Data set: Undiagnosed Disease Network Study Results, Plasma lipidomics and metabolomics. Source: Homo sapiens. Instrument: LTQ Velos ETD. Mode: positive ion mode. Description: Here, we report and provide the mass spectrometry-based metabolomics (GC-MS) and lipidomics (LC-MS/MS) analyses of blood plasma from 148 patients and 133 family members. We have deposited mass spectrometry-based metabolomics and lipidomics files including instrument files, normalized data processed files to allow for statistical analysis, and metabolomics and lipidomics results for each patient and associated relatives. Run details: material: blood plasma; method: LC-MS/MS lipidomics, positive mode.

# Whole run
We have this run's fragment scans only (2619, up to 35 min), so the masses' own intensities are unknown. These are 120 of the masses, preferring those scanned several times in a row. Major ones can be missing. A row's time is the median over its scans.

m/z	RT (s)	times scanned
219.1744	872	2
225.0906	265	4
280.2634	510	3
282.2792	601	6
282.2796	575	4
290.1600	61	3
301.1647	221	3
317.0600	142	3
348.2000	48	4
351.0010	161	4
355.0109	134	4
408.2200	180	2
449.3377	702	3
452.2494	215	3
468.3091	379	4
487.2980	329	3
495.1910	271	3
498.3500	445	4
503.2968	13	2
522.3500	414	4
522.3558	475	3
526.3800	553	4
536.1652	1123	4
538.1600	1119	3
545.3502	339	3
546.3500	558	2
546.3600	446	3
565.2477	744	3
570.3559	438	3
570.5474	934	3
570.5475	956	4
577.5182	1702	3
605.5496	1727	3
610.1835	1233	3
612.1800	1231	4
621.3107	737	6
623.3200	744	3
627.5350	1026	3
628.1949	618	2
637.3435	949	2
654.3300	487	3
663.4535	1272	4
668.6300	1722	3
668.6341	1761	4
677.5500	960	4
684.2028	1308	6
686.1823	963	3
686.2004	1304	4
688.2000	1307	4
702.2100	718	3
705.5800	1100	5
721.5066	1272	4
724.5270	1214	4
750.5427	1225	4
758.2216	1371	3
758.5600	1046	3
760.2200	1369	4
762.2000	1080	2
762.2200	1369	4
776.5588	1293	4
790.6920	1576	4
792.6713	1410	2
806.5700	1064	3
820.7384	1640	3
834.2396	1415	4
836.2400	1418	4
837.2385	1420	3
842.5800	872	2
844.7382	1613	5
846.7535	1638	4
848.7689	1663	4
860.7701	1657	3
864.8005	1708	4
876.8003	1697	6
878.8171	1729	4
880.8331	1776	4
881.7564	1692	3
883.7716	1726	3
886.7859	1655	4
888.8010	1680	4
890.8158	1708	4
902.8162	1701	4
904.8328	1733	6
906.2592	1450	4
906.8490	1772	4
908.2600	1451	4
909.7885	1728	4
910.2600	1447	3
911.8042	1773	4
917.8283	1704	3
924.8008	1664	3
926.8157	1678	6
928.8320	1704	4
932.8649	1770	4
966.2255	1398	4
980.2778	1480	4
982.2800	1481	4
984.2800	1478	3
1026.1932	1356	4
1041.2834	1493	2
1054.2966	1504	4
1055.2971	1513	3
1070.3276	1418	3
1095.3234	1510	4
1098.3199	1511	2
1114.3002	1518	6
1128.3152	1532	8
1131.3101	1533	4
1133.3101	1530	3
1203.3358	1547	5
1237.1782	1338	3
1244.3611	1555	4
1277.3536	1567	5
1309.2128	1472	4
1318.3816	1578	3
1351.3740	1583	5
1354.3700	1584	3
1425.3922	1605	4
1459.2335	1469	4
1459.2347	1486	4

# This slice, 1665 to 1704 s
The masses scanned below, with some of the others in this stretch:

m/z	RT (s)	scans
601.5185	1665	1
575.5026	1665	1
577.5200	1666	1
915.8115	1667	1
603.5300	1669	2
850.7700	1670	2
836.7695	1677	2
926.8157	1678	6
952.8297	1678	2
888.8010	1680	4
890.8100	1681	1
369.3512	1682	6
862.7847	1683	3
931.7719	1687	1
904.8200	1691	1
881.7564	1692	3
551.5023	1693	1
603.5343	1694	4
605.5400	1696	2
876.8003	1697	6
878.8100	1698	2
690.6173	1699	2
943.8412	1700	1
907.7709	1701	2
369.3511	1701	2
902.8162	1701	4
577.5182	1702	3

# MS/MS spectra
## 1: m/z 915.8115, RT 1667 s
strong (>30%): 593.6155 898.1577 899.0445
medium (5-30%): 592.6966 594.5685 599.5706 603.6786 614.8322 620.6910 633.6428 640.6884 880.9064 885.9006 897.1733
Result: Ion formula probably C57H107N2O6+. This ion alone may not settle the call.

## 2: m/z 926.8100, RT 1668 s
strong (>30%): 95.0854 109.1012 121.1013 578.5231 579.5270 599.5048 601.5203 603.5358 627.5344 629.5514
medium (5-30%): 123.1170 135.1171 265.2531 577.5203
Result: Ion formula probably C59H108NO6+.
Annotated peaks: 629.5514 C41H73O4+; 627.5344 C41H71O4+; 603.5358 C39H71O4+; 601.5203 C39H69O4+; 599.5048 C39H67O4+; 577.5203 C37H69O4+; 265.2531 C18H33O+; 135.1171 C10H15+; 123.1170 C9H15+; 121.1013 C9H13+; 109.1012 C8H13+; 95.0854 C7H11+

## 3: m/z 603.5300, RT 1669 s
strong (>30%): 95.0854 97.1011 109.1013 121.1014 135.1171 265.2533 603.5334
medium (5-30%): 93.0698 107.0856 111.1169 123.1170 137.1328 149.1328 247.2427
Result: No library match. Formula candidates: C34H71N2O6+, score 0.71. If C34H71N2O6+: assigned ions: 265.2533 C18H33O+, 247.2427 C18H31+, 149.1328 C11H17+, 137.1328 C10H17+, 135.1171 C10H15+, 123.1170 C9H15+, 121.1014 C9H13+, 111.1169 C8H15+, 109.1013 C8H13+, 107.0856 C8H11+, 97.1011 C7H13+, 95.0854 C7H11+, 93.0698 C7H9+.

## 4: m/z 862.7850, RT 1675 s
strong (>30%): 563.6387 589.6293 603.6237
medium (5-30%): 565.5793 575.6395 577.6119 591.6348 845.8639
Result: Ion formula probably C54H104NO6+. This scan alone may not settle the call.
Annotated peaks: 589.6293 C41H81O+

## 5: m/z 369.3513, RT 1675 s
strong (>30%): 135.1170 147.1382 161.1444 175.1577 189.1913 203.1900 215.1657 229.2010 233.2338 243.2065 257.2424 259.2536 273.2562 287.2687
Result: Ion formula probably C27H45+. This scan alone may not settle the call. Much of the strong signal is not assigned to this ion.

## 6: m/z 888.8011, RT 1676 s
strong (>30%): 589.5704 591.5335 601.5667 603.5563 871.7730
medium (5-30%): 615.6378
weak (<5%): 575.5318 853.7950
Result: Ion formula C56H106NO6+; adduct and structure open. Likely class: Glycerolipids. This scan alone may not settle the call.
Annotated peaks: 871.7730 C56H103O6+ (NH3 lost); 603.5563 C36H75O6+; 591.5335 C38H71O4+

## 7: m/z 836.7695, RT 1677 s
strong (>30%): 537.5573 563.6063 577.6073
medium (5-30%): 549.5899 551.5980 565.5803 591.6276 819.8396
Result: Ion formula probably C52H102NO6+. This scan alone may not settle the call.

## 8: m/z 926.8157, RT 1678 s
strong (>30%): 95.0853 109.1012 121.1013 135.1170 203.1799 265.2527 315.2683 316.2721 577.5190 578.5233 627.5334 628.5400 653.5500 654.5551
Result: Ion formula C59H108NO6+; adduct and structure open.
Annotated peaks: 653.5500 C43H73O4+; 628.5400 C41H72O4+•; 627.5334 C41H71O4+; 577.5190 C37H69O4+; 315.2683 C22H35O+; 265.2527 C18H33O+; 203.1799 C15H23+; 135.1170 C10H15+; 121.1013 C9H13+; 109.1012 C8H13+; 95.0853 C7H11+

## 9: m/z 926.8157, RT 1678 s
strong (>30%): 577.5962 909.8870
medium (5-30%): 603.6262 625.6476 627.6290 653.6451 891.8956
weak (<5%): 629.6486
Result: Ion formula C59H108NO6+; adduct and structure open. This scan alone may not settle the call.

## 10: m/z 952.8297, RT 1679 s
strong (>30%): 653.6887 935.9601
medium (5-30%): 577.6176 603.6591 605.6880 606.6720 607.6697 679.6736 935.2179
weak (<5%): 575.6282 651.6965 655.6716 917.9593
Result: Ion formula C61H110NO6+; adduct and structure open. This scan alone may not settle the call.

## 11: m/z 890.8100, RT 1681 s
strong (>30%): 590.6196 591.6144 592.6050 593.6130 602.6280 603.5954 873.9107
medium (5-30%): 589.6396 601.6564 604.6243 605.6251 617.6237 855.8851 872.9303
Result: Ion formula probably C56H106NO6+. What was isolated is the M+2 isotope of that ion.

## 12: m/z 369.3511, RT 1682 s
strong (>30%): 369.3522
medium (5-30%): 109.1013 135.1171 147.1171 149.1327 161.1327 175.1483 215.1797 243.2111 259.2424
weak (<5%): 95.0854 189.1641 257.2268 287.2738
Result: Ion formula C27H45+; adduct and structure open. Likely class: Steroids and steroid derivatives.
Annotated peaks: 369.3522 precursor; 287.2738 C21H35+ (C6H10 lost); 259.2424 C19H31+ (C8H14 lost); 257.2268 C19H29+ (C8H16 lost); 243.2111 C18H27+ (C9H18 lost); 215.1797 C16H23+ (C11H22 lost); 189.1641 C14H21+ (C13H24 lost); 175.1483 C13H19+ (C14H26 lost); 161.1327 C12H17+; 149.1327 C11H17+; 147.1171 C11H15+; 135.1171 C10H15+; 109.1013 C8H13+; 95.0854 C7H11+

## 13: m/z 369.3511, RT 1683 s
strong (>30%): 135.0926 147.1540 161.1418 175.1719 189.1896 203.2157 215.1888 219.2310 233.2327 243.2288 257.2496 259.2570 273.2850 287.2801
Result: Ion formula C27H45+; adduct and structure open. This scan alone may not settle the call. Much of the strong signal is not assigned to this ion.

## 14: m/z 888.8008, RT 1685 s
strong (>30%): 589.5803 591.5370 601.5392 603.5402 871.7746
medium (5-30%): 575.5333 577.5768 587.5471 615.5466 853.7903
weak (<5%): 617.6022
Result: Ion formula C56H106NO6+; adduct and structure open.
Annotated peaks: 871.7746 C56H103O6+ (NH3 lost); 853.7903 C56H103NO4+•; 601.5392 C36H73O6+; 591.5370 C38H71O4+

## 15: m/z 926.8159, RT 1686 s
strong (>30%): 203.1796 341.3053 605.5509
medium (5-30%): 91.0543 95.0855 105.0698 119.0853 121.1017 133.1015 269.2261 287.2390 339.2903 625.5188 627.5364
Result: Lipid: TG 56:5 (C59H104O6, [M+NH4]+).
Annotated peaks: 627.5364 C41H71O4+; 625.5188 C41H69O4+; 605.5509 C39H73O4+; 341.3053 C21H41O3+; 339.2903 C21H39O3+; 269.2261 C20H29+; 203.1796 C15H23+; 133.1015 C10H13+; 121.1017 C9H13+; 119.0853 C9H11+; 105.0698 C8H9+; 95.0855 C7H11+; 91.0543 C7H7+

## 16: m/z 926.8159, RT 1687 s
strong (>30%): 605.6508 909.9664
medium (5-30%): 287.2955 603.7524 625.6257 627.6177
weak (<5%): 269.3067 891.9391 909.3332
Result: Ion formula probably C59H108NO6+.

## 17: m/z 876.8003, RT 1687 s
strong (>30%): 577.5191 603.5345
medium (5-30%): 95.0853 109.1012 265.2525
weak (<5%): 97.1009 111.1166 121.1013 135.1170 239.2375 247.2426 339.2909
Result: [M+NH4]+ of TG 52:2, C55H102O6 (rule-based lipid annotation).
Annotated peaks: 603.5345 C39H71O4+; 577.5191 C37H69O4+; 265.2525 C18H33O+; 247.2426 C18H31+; 239.2375 C16H31O+; 135.1170 C10H15+; 121.1013 C9H13+; 109.1012 C8H13+; 97.1009 C7H13+; 95.0853 C7H11+

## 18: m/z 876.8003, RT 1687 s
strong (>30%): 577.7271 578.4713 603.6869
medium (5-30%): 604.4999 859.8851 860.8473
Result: Ion formula C55H106NO6+; adduct and structure open. This scan alone may not settle the call.

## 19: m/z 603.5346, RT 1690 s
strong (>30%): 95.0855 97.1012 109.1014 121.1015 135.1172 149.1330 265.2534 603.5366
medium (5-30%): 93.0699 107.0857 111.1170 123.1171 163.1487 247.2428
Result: Ion formula C39H71O4+; adduct and structure open. Likely class: Glycerolipids.
Annotated peaks: 603.5366 precursor; 265.2534 C18H33O+; 247.2428 C18H31+; 163.1487 C12H19+; 149.1330 C11H17+; 135.1172 C10H15+; 123.1171 C9H15+; 121.1015 C9H13+; 111.1170 C8H15+; 109.1014 C8H13+; 107.0857 C8H11+; 97.1012 C7H13+; 95.0855 C7H11+; 93.0699 C7H9+

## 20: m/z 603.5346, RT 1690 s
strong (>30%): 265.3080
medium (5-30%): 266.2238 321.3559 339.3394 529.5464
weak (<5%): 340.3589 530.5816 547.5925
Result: Ion formula probably C39H71O4+. This scan alone may not settle the call.

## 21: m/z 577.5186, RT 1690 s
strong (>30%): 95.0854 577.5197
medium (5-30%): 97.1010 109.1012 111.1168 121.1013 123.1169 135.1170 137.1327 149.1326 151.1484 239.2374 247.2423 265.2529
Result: Ion formula C37H69O4+; adduct and structure open. Likely class: Glycerolipids.
Annotated peaks: 577.5197 precursor; 265.2529 C18H33O+; 247.2423 C18H31+; 239.2374 C16H31O+; 151.1484 C11H19+; 149.1326 C11H17+; 137.1327 C10H17+; 135.1170 C10H15+; 123.1169 C9H15+; 121.1013 C9H13+; 111.1168 C8H15+; 109.1012 C8H13+; 97.1010 C7H13+; 95.0854 C7H11+

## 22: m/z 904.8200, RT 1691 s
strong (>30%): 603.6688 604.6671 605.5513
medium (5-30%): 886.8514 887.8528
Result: Ion formula probably C57H108NO6+. What was isolated is the M+2 isotope of that ion.

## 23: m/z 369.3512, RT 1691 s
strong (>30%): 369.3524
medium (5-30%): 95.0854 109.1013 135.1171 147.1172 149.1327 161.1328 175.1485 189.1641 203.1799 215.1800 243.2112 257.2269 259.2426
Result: Ion formula C27H45+; adduct and structure open. Likely class: Steroids and steroid derivatives.
Annotated peaks: 369.3524 precursor; 259.2426 C19H31+ (C8H14 lost); 257.2269 C19H29+ (C8H16 lost); 243.2112 C18H27+ (C9H18 lost); 215.1800 C16H23+ (C11H22 lost); 203.1799 C15H23+ (C12H22 lost); 189.1641 C14H21+ (C13H24 lost); 175.1485 C13H19+ (C14H26 lost); 161.1328 C12H17+; 149.1327 C11H17+; 147.1172 C11H15+; 135.1171 C10H15+; 109.1013 C8H13+; 95.0854 C7H11+

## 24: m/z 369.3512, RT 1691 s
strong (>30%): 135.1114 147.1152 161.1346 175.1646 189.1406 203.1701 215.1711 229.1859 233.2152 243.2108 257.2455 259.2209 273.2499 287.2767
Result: Ion formula probably C27H45+. Much of the strong signal is not assigned to this ion.

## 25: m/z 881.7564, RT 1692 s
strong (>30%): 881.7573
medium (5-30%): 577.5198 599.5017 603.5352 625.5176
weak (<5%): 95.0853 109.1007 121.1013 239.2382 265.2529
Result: C55H102NaO6+; most likely C55H102O6 as [M+Na]+. No structure assigned. Likely class: Glycerolipids.
Annotated peaks: 881.7573 precursor; 625.5176 C39H70NaO4+; 265.2529 C18H33O+; 239.2382 C16H31O+; 109.1007 C8H13+; 95.0853 C7H11+

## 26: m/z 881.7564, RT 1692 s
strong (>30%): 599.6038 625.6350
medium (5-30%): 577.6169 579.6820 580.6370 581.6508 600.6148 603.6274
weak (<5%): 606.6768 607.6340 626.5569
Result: Ion formula C55H102NaO6+; adduct and structure open. This scan alone may not settle the call.

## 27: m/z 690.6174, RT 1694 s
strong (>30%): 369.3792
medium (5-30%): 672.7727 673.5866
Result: Ion formula probably C47H80NO2+. This scan alone may not settle the call. Much of the strong signal is not assigned to this ion.

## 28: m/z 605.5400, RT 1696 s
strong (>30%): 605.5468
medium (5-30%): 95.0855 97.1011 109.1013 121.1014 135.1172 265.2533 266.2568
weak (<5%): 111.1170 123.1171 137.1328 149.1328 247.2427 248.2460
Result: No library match. Formula candidates: C41H69N2O+, score 0.20. Low-mass fragments fit 149.1328 C11H17+, 137.1328 C10H17+, 135.1172 C10H15+, 123.1171 C9H15+, 121.1014 C9H13+, 111.1170 C8H15+, 109.1013 C8H13+, 97.1011 C7H13+, 95.0855 C7H11+.

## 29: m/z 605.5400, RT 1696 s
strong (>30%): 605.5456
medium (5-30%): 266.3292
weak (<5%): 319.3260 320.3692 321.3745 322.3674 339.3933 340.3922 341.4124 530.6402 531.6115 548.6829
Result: Ion formula probably C39H71O4+. What was isolated is the M+2 isotope of that ion.

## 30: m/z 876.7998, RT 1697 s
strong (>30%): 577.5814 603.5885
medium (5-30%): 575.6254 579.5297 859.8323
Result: Ion formula C55H106NO6+; adduct and structure open. Likely class: Glycerolipids. This scan alone may not settle the call.

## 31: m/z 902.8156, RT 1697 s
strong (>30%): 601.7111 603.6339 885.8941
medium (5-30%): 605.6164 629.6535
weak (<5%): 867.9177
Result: Ion formula probably C57H108NO6+.

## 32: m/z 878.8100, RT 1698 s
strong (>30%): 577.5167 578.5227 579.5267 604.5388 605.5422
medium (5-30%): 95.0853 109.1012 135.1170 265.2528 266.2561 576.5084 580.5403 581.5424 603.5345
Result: Ion formula probably C55H106NO6+. What was isolated is the M+2 isotope of that ion.

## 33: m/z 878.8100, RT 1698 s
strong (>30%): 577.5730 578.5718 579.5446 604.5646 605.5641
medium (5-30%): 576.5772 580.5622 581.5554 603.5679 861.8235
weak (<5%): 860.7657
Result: Ion formula probably C55H106NO6+. What was isolated is the M+2 isotope of that ion.

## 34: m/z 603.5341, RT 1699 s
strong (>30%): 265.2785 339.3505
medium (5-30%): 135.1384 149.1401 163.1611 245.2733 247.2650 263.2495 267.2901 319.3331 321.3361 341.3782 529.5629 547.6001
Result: Ion formula probably C39H71O4+. This scan alone may not settle the call.

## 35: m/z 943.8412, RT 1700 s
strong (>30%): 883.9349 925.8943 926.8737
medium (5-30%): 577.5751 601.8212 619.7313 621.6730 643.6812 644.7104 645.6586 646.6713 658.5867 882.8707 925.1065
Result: Ion formula probably C59H111N2O6+. This ion alone may not settle the call.

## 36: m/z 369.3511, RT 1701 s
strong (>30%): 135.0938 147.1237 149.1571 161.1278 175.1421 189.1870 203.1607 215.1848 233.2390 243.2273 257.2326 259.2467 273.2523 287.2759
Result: Ion formula probably C27H45+. This scan alone may not settle the call. Much of the strong signal is not assigned to this ion.

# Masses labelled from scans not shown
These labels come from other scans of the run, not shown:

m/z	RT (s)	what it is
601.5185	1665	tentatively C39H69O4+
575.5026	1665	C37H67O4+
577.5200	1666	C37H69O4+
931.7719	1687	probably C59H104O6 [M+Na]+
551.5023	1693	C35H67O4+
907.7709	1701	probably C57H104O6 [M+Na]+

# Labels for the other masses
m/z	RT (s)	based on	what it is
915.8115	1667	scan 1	tentatively C57H107N2O6+
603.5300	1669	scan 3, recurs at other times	unlabelled (perhaps background, or a peak's tail)
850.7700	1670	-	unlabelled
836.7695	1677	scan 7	tentatively C52H102NO6+
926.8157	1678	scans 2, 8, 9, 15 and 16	TG 56:5, C59H104O6 [M+NH4]+
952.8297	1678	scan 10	probably C61H110NO6+
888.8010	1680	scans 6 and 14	probably C56H106NO6+
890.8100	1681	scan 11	perhaps an isotope peak of C56H106NO6+
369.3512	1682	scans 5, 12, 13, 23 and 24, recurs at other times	tentatively C27H45+ (the spectrum may be mixed) (perhaps background, or a peak's tail)
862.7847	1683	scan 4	tentatively C54H104NO6+
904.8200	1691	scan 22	perhaps an isotope peak of C57H108NO6+
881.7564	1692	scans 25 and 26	probably C55H102O6 [M+Na]+
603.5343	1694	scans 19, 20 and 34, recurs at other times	C39H71O4+ (perhaps background, or a peak's tail)
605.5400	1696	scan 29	perhaps an isotope peak of C39H71O4+
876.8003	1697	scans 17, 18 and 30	TG 52:2, C55H102O6 [M+NH4]+
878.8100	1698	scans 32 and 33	perhaps an isotope peak of C55H106NO6+
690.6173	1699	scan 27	tentatively C47H80NO2+ (the spectrum may be mixed)
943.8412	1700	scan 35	tentatively C59H111N2O6+
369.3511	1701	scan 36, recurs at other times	tentatively C27H45+ (the spectrum may be mixed) (perhaps background, or a peak's tail)
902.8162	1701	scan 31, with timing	probably [M+NH4]+ of the molecule that gives 907.7709 (C57H104O6)
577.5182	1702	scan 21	C37H69O4+

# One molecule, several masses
- At 1701 s, 2 masses probably come from one molecule, C57H104O6: 907.7709 [M+Na]+ and 902.8162 [M+NH4]+.